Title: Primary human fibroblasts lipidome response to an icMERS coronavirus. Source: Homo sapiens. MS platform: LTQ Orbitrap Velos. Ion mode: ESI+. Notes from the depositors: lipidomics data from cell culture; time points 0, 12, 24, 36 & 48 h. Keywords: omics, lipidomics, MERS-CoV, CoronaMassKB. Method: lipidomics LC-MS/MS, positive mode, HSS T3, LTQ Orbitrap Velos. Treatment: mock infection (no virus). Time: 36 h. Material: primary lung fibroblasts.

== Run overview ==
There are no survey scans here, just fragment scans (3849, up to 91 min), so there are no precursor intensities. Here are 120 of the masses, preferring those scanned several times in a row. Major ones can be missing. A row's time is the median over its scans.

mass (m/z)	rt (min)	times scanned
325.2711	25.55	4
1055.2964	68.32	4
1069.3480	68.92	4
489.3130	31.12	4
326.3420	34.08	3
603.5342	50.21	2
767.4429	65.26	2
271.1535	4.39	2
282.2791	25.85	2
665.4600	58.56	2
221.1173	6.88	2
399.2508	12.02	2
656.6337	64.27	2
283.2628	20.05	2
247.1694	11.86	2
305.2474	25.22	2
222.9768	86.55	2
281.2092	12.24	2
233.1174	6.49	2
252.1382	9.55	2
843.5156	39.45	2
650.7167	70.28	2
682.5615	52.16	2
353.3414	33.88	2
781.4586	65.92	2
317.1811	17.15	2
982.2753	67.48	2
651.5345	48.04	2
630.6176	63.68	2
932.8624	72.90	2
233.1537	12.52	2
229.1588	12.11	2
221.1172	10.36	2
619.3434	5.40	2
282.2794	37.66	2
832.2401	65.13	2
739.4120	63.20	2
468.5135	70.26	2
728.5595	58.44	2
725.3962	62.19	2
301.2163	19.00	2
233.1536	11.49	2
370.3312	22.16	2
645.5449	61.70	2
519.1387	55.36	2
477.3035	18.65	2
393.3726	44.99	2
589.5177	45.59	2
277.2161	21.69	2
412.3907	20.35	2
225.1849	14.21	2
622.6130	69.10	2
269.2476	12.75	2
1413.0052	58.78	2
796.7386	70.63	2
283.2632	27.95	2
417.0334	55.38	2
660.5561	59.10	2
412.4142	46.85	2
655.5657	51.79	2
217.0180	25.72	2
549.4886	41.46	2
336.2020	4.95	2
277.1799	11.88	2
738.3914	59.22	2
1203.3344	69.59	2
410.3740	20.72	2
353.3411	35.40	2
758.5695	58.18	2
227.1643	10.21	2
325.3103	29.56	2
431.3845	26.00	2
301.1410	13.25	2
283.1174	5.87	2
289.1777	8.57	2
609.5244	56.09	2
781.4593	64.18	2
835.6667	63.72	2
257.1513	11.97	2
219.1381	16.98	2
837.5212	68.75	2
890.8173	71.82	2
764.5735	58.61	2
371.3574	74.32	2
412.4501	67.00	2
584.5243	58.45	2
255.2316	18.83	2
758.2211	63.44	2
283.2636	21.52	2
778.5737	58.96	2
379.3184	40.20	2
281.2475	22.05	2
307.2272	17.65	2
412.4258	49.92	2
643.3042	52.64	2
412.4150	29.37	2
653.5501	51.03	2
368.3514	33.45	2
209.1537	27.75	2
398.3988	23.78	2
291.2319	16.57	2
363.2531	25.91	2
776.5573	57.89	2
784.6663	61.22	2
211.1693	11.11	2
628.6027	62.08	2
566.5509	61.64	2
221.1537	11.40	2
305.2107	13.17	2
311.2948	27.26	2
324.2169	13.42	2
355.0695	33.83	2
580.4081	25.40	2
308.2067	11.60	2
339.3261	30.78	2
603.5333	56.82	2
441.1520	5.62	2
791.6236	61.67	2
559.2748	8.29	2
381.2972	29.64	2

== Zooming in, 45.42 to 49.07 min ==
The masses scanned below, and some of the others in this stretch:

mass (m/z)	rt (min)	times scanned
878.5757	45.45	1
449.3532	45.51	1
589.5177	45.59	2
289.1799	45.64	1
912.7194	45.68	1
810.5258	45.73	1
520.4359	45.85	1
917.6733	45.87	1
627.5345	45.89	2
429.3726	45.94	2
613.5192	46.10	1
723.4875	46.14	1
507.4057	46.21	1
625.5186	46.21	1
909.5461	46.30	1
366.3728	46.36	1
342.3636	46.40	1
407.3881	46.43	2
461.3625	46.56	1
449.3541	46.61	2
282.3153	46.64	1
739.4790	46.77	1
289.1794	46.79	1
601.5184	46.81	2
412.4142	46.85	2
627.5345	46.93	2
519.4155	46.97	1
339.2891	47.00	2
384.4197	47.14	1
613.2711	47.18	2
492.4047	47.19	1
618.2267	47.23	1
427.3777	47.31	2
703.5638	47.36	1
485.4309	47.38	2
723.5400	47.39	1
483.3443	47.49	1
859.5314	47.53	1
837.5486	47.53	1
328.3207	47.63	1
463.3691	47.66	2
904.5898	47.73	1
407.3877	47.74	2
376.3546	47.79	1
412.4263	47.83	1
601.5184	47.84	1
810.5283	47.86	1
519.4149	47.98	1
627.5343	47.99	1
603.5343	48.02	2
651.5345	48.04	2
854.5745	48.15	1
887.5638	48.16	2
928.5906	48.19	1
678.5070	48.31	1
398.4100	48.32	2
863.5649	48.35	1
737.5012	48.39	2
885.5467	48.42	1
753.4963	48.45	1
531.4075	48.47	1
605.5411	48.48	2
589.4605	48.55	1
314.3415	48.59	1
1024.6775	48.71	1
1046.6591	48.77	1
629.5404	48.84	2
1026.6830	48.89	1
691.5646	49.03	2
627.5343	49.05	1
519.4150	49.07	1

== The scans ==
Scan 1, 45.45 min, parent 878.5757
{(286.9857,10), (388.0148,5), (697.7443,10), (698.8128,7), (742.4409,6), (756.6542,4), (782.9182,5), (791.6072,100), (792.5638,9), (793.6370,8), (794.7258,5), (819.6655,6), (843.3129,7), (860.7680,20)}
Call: Best ion formula, uncertain: C45H85NO13P+. This ion alone may not settle the call.

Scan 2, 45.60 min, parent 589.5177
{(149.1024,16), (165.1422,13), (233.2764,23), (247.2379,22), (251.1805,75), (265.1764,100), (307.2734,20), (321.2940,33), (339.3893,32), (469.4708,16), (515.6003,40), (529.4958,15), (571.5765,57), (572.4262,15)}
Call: Ion formula C38H69O4+; adduct and structure open. A better scan would help confirm this. Some main peaks are unassigned, so the spectrum may be mixed.

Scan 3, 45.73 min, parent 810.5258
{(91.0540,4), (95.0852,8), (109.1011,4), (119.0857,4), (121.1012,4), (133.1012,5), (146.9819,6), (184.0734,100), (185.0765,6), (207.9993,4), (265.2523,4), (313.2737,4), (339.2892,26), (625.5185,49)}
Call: Likely formula C44H76NO10P ([M+H]+, ion C44H77NO10P+).
Peak formulas, by exact mass: 95.0852 C7H11+; 109.1011 C8H13+; 119.0857 C9H11+; 133.1012 C10H13+; 184.0734 C5H15NO4P+; 339.2892 C21H39O3+

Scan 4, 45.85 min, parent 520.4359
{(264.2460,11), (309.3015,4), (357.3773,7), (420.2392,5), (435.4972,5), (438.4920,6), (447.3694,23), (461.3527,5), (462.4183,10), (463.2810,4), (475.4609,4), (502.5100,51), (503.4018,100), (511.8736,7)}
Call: Best ion formula, uncertain: C32H58NO4+.

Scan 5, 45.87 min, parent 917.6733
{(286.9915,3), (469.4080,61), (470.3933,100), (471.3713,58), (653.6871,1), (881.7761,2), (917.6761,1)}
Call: Best ion formula, uncertain: C53H94N2O8P+. A better scan would help confirm this.

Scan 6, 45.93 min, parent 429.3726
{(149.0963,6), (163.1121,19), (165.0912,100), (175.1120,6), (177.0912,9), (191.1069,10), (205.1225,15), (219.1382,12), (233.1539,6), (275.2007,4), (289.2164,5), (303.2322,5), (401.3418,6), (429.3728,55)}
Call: Ion formula C29H49O2+; adduct and structure open.
Peak formulas, by exact mass: 149.0963 C10H13O+; 163.1121 C11H15O+; 165.0912 C10H13O2+; 175.1120 C12H15O+; 177.0912 C11H13O2+; 191.1069 C12H15O2+; 205.1225 C13H17O2+; 219.1382 C14H19O2+; 233.1539 C15H21O2+ (loss of C14H28); 275.2007 C18H27O2+ (loss of C11H22); 289.2164 C19H29O2+ (loss of C10H20); 303.2322 C20H31O2+ (loss of C9H18); 401.3418 C27H45O2+ (loss of C2H4); 429.3728 precursor

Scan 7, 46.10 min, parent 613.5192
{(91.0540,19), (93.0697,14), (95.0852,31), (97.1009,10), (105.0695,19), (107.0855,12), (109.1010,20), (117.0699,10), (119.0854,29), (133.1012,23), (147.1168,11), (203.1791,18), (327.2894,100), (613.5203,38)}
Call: Best ion formula, uncertain: C40H69O4+.
Peak formulas, by exact mass: 91.0540 C7H7+; 93.0697 C7H9+; 95.0852 C7H11+; 97.1009 C7H13+; 105.0695 C8H9+; 107.0855 C8H11+; 109.1010 C8H13+; 117.0699 C9H9+; 119.0854 C9H11+; 133.1012 C10H13+; 147.1168 C11H15+; 203.1791 C15H23+; 327.2894 C20H39O3+; 613.5203 precursor

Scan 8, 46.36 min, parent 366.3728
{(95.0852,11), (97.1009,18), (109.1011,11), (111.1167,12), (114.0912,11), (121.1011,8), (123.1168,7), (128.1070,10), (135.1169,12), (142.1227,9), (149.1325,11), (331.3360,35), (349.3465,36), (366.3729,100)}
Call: Likely formula C24H47NO ([M+H]+, ion C24H48NO+).
Peak formulas, by exact mass: 95.0852 C7H11+; 97.1009 C7H13+; 109.1011 C8H13+; 111.1167 C8H15+; 114.0912 C6H12NO+; 121.1011 C9H13+; 123.1168 C9H15+; 128.1070 C7H14NO+; 135.1169 C10H15+; 142.1227 C8H16NO+; 149.1325 C11H17+; 331.3360 C24H43+ (loss of H2O + NH3); 349.3465 C24H45O+ (loss of NH3); 366.3729 precursor

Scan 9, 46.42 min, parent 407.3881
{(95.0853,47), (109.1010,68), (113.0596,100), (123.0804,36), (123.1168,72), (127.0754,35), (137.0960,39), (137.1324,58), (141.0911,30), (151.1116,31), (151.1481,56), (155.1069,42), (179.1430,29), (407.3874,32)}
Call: Ion formula C27H51O2+; adduct and structure open.
Peak formulas, by exact mass: 95.0853 C7H11+; 109.1010 C8H13+; 113.0596 C6H9O2+; 123.0804 C8H11O+; 123.1168 C9H15+; 127.0754 C7H11O2+; 137.0960 C9H13O+; 137.1324 C10H17+; 141.0911 C8H13O2+; 151.1116 C10H15O+; 151.1481 C11H19+; 155.1069 C9H15O2+; 179.1430 C12H19O+; 407.3874 precursor

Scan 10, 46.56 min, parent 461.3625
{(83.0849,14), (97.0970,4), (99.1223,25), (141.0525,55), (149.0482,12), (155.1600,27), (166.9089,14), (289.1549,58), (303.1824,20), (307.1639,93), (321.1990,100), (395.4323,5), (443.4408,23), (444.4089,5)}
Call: Ion formula C29H49O4+; adduct and structure open. A better scan would help confirm this. Some main peaks are unassigned, so the spectrum may be mixed.

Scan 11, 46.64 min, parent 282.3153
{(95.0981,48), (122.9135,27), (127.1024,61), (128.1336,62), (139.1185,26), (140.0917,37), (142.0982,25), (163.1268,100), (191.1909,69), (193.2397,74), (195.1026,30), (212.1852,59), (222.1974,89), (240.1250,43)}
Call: Best ion formula, uncertain: C19H40N+. A better scan would help confirm this. Some main peaks are unassigned, so the spectrum may be mixed.

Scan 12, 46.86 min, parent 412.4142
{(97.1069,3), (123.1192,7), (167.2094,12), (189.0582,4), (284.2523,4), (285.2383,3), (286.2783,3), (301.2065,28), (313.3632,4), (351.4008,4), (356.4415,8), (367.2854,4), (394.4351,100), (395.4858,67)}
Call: Best ion formula, uncertain: C26H54NO2+. Some main peaks are unassigned, so the spectrum may be mixed.

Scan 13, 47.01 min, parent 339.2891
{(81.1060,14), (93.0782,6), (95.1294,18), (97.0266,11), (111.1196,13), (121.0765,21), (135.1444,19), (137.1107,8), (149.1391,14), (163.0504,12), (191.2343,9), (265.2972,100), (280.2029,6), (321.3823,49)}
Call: Ion formula C21H39O3+; adduct and structure open. A better scan would help confirm this. Some main peaks are unassigned, so the spectrum may be mixed.

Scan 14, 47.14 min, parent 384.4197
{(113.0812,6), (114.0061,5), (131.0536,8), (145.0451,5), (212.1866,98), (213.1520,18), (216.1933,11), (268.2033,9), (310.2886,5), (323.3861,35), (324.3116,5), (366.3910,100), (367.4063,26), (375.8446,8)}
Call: Best ion formula, uncertain: C25H54NO+. A better scan would help confirm this. Some main peaks are unassigned, so the spectrum may be mixed.

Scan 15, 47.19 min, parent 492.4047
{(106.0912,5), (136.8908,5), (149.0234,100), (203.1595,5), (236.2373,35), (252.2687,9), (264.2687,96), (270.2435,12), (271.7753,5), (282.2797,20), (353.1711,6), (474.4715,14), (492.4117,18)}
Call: Best ion formula, uncertain: C30H54NO4+. A better scan would help confirm this.
Peak formulas, by exact mass: 149.0234 C8H5O3+; 236.2373 C16H30N+; 252.2687 C17H34N+; 264.2687 C18H34N+; 270.2435 C16H32NO2+; 282.2797 C18H36NO+

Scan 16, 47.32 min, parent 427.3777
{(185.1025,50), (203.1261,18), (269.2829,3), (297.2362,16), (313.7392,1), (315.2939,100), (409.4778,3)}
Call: Likely formula C26H50O4 ([M+H]+, ion C26H51O4+). Some main peaks are unassigned, so the spectrum may be mixed.

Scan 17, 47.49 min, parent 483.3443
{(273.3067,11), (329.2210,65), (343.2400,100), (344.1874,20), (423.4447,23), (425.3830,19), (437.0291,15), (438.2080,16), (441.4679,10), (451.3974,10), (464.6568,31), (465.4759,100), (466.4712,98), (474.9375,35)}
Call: Ion formula C29H48NaO4+; adduct and structure open. A better scan would help confirm this.

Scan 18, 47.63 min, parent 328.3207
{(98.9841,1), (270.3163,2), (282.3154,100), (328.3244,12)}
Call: Ion formula C20H42NO2+; adduct and structure open. A better scan would help confirm this.
Peak formulas, by exact mass: 282.3154 C19H40N+ (loss of CH2O2); 328.3244 precursor
Ranked candidates for C20H41NO2 [M+H]+: 2-aminoicosanoic acid, CCCCCCCCCCCCCCCCCCC(N)C(=O)O (0.07); 2-(decylamino)decanoic acid, CCCCCCCCCCNC(CCCCCCCC)C(=O)O (0.05); none of these (0.88)

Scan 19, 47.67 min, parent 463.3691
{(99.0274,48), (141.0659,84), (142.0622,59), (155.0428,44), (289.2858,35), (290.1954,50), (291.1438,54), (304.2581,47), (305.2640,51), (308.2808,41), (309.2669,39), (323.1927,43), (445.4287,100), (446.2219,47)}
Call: Small ions: 141.0659 C6H9N2O2+.

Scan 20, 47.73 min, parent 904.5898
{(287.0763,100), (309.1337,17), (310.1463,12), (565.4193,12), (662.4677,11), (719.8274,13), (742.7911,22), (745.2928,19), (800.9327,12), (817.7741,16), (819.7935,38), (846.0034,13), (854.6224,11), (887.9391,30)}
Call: Best ion formula, uncertain: C47H87NO13P+.

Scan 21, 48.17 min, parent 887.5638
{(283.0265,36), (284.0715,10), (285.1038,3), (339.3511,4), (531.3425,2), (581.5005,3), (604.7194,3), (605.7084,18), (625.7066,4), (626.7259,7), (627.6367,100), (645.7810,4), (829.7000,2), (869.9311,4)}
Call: Ion formula C47H84O13P+; adduct and structure open. A better scan would help confirm this. Some main peaks are unassigned, so the spectrum may be mixed.

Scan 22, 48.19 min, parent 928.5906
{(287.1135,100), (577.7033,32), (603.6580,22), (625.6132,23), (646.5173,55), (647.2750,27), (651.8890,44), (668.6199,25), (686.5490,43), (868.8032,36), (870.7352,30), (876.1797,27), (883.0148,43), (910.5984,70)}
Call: Best ion formula, uncertain: C49H87NO13P+.

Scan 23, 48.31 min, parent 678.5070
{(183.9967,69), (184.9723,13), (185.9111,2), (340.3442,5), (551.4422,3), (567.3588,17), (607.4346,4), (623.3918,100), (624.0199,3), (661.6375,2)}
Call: Ion formula C36H73NO8P+; adduct and structure open. A better scan would help confirm this. Some main peaks are unassigned, so the spectrum may be mixed.

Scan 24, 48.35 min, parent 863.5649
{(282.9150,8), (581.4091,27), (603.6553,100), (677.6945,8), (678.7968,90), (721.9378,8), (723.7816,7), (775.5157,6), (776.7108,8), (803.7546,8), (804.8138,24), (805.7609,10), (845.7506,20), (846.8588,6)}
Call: Best ion formula, uncertain: C45H84O13P+. This ion alone may not settle the call. Some main peaks are unassigned, so the spectrum may be mixed.

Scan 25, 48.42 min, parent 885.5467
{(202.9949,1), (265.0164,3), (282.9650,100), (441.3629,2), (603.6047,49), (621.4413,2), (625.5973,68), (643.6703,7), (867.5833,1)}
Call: Probably PI 36:2, C45H83O13P, as [M+Na]+. A better scan would help confirm this.

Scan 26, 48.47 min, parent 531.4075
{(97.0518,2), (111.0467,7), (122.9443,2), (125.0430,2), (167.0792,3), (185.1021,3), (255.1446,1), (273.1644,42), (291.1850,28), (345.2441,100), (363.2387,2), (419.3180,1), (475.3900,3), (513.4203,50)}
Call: Best ion formula, uncertain: C30H59O5S+. A better scan would help confirm this.

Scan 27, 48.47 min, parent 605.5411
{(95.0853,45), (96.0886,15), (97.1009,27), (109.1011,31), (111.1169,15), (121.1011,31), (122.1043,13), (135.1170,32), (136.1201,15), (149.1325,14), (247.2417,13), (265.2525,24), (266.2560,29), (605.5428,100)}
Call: Small ions: 149.1325 C11H17+, 135.1170 C10H15+, 121.1011 C9H13+, 111.1169 C8H15+, 109.1011 C8H13+, 97.1009 C7H13+, 95.0853 C7H11+.

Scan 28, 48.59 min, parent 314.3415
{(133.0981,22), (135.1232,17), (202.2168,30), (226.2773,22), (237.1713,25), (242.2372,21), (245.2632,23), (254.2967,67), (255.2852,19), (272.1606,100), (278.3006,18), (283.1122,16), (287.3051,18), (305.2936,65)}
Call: Best ion formula, uncertain: C20H44NO+. Some main peaks are unassigned, so the spectrum may be mixed.

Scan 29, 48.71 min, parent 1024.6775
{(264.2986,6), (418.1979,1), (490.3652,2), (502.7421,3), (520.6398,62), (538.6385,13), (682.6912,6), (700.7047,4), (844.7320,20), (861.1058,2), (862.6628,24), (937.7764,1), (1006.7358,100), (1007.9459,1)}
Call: Best ion formula, uncertain: C52H98NO18+. A better scan would help confirm this. Some main peaks are unassigned, so the spectrum may be mixed.

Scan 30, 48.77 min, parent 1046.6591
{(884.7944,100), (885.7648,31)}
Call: Best ion formula, uncertain: C52H97NNaO18+. This ion alone may not settle the call.

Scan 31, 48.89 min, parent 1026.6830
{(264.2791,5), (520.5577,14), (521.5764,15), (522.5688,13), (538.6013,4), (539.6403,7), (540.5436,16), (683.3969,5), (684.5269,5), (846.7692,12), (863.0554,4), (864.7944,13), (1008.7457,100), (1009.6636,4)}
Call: Best ion formula, uncertain: C52H98NO18+. The selected precursor is its M+2 isotope peak.

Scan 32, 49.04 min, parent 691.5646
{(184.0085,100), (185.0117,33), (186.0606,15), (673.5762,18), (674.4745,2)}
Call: Best ion formula, uncertain: C38H78N2O6P+. The selected precursor is its M+2 isotope peak.

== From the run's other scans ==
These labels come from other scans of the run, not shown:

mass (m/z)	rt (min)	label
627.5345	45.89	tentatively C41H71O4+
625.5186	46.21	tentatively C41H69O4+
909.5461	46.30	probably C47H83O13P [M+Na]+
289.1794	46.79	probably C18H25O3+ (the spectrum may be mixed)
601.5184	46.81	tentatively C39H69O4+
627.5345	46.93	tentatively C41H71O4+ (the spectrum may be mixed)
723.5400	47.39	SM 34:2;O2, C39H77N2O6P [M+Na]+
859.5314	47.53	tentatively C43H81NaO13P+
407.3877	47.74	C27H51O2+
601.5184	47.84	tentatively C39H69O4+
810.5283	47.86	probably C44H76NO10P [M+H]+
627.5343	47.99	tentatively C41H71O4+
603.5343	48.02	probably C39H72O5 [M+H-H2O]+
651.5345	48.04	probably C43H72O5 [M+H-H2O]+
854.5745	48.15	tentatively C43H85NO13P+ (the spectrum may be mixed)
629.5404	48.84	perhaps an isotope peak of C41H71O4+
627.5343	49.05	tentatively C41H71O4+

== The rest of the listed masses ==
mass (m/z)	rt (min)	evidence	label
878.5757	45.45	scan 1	tentatively C45H85NO13P+
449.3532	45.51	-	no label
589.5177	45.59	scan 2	probably C38H69O4+ (the spectrum may be mixed)
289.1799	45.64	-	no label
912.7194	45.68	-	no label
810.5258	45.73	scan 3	probably C44H76NO10P [M+H]+
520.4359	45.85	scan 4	tentatively C32H58NO4+
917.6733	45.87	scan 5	tentatively C53H94N2O8P+
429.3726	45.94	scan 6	C29H49O2+
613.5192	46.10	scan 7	tentatively C40H69O4+
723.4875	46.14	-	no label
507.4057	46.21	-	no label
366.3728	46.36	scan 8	probably C24H47NO [M+H]+
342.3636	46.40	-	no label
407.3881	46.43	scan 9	C27H51O2+
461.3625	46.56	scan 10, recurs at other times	probably C29H49O4+ (the spectrum may be mixed) (perhaps background, or a peak's tail)
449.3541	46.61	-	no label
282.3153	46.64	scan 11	tentatively C19H40N+ (the spectrum may be mixed)
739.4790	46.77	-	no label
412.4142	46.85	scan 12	tentatively C26H54NO2+ (the spectrum may be mixed)
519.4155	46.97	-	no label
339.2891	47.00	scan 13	probably C21H39O3+ (the spectrum may be mixed)
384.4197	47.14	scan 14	tentatively C25H54NO+ (the spectrum may be mixed)
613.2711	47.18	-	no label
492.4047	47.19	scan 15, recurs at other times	tentatively C30H54NO4+ (perhaps background, or a peak's tail)
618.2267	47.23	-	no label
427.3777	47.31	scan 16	probably C26H50O4 [M+H]+ (the spectrum may be mixed)
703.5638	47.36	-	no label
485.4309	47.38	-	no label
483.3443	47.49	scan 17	probably C29H48NaO4+
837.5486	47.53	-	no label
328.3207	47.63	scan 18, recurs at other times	probably C20H42NO2+ (perhaps background, or a peak's tail)
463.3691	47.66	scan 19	no label
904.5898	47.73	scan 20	tentatively C47H87NO13P+
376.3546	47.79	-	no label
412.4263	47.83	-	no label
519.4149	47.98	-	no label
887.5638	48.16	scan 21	probably C47H84O13P+ (the spectrum may be mixed)
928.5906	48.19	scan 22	tentatively C49H87NO13P+
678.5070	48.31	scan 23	probably C36H73NO8P+ (the spectrum may be mixed)
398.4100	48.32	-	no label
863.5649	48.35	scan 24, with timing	probably [M+H]+ of the molecule that gives 885.5467 (likely PI 36:2)
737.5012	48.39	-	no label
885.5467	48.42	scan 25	likely PI 36:2, C45H83O13P [M+Na]+
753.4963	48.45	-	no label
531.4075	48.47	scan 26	tentatively C30H59O5S+
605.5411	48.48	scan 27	no label
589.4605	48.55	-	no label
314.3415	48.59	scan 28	tentatively C20H44NO+ (the spectrum may be mixed)
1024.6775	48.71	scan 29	tentatively C52H98NO18+ (the spectrum may be mixed)
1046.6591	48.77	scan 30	tentatively C52H97NNaO18+
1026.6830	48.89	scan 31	perhaps an isotope peak of C52H98NO18+
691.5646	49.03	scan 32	perhaps an isotope peak of C38H78N2O6P+
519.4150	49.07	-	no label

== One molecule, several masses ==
- At 48.42 min, 2 masses probably come from one molecule, likely PI 36:2 (C45H83O13P): 885.5467 [M+Na]+ and 863.5649 [M+H]+.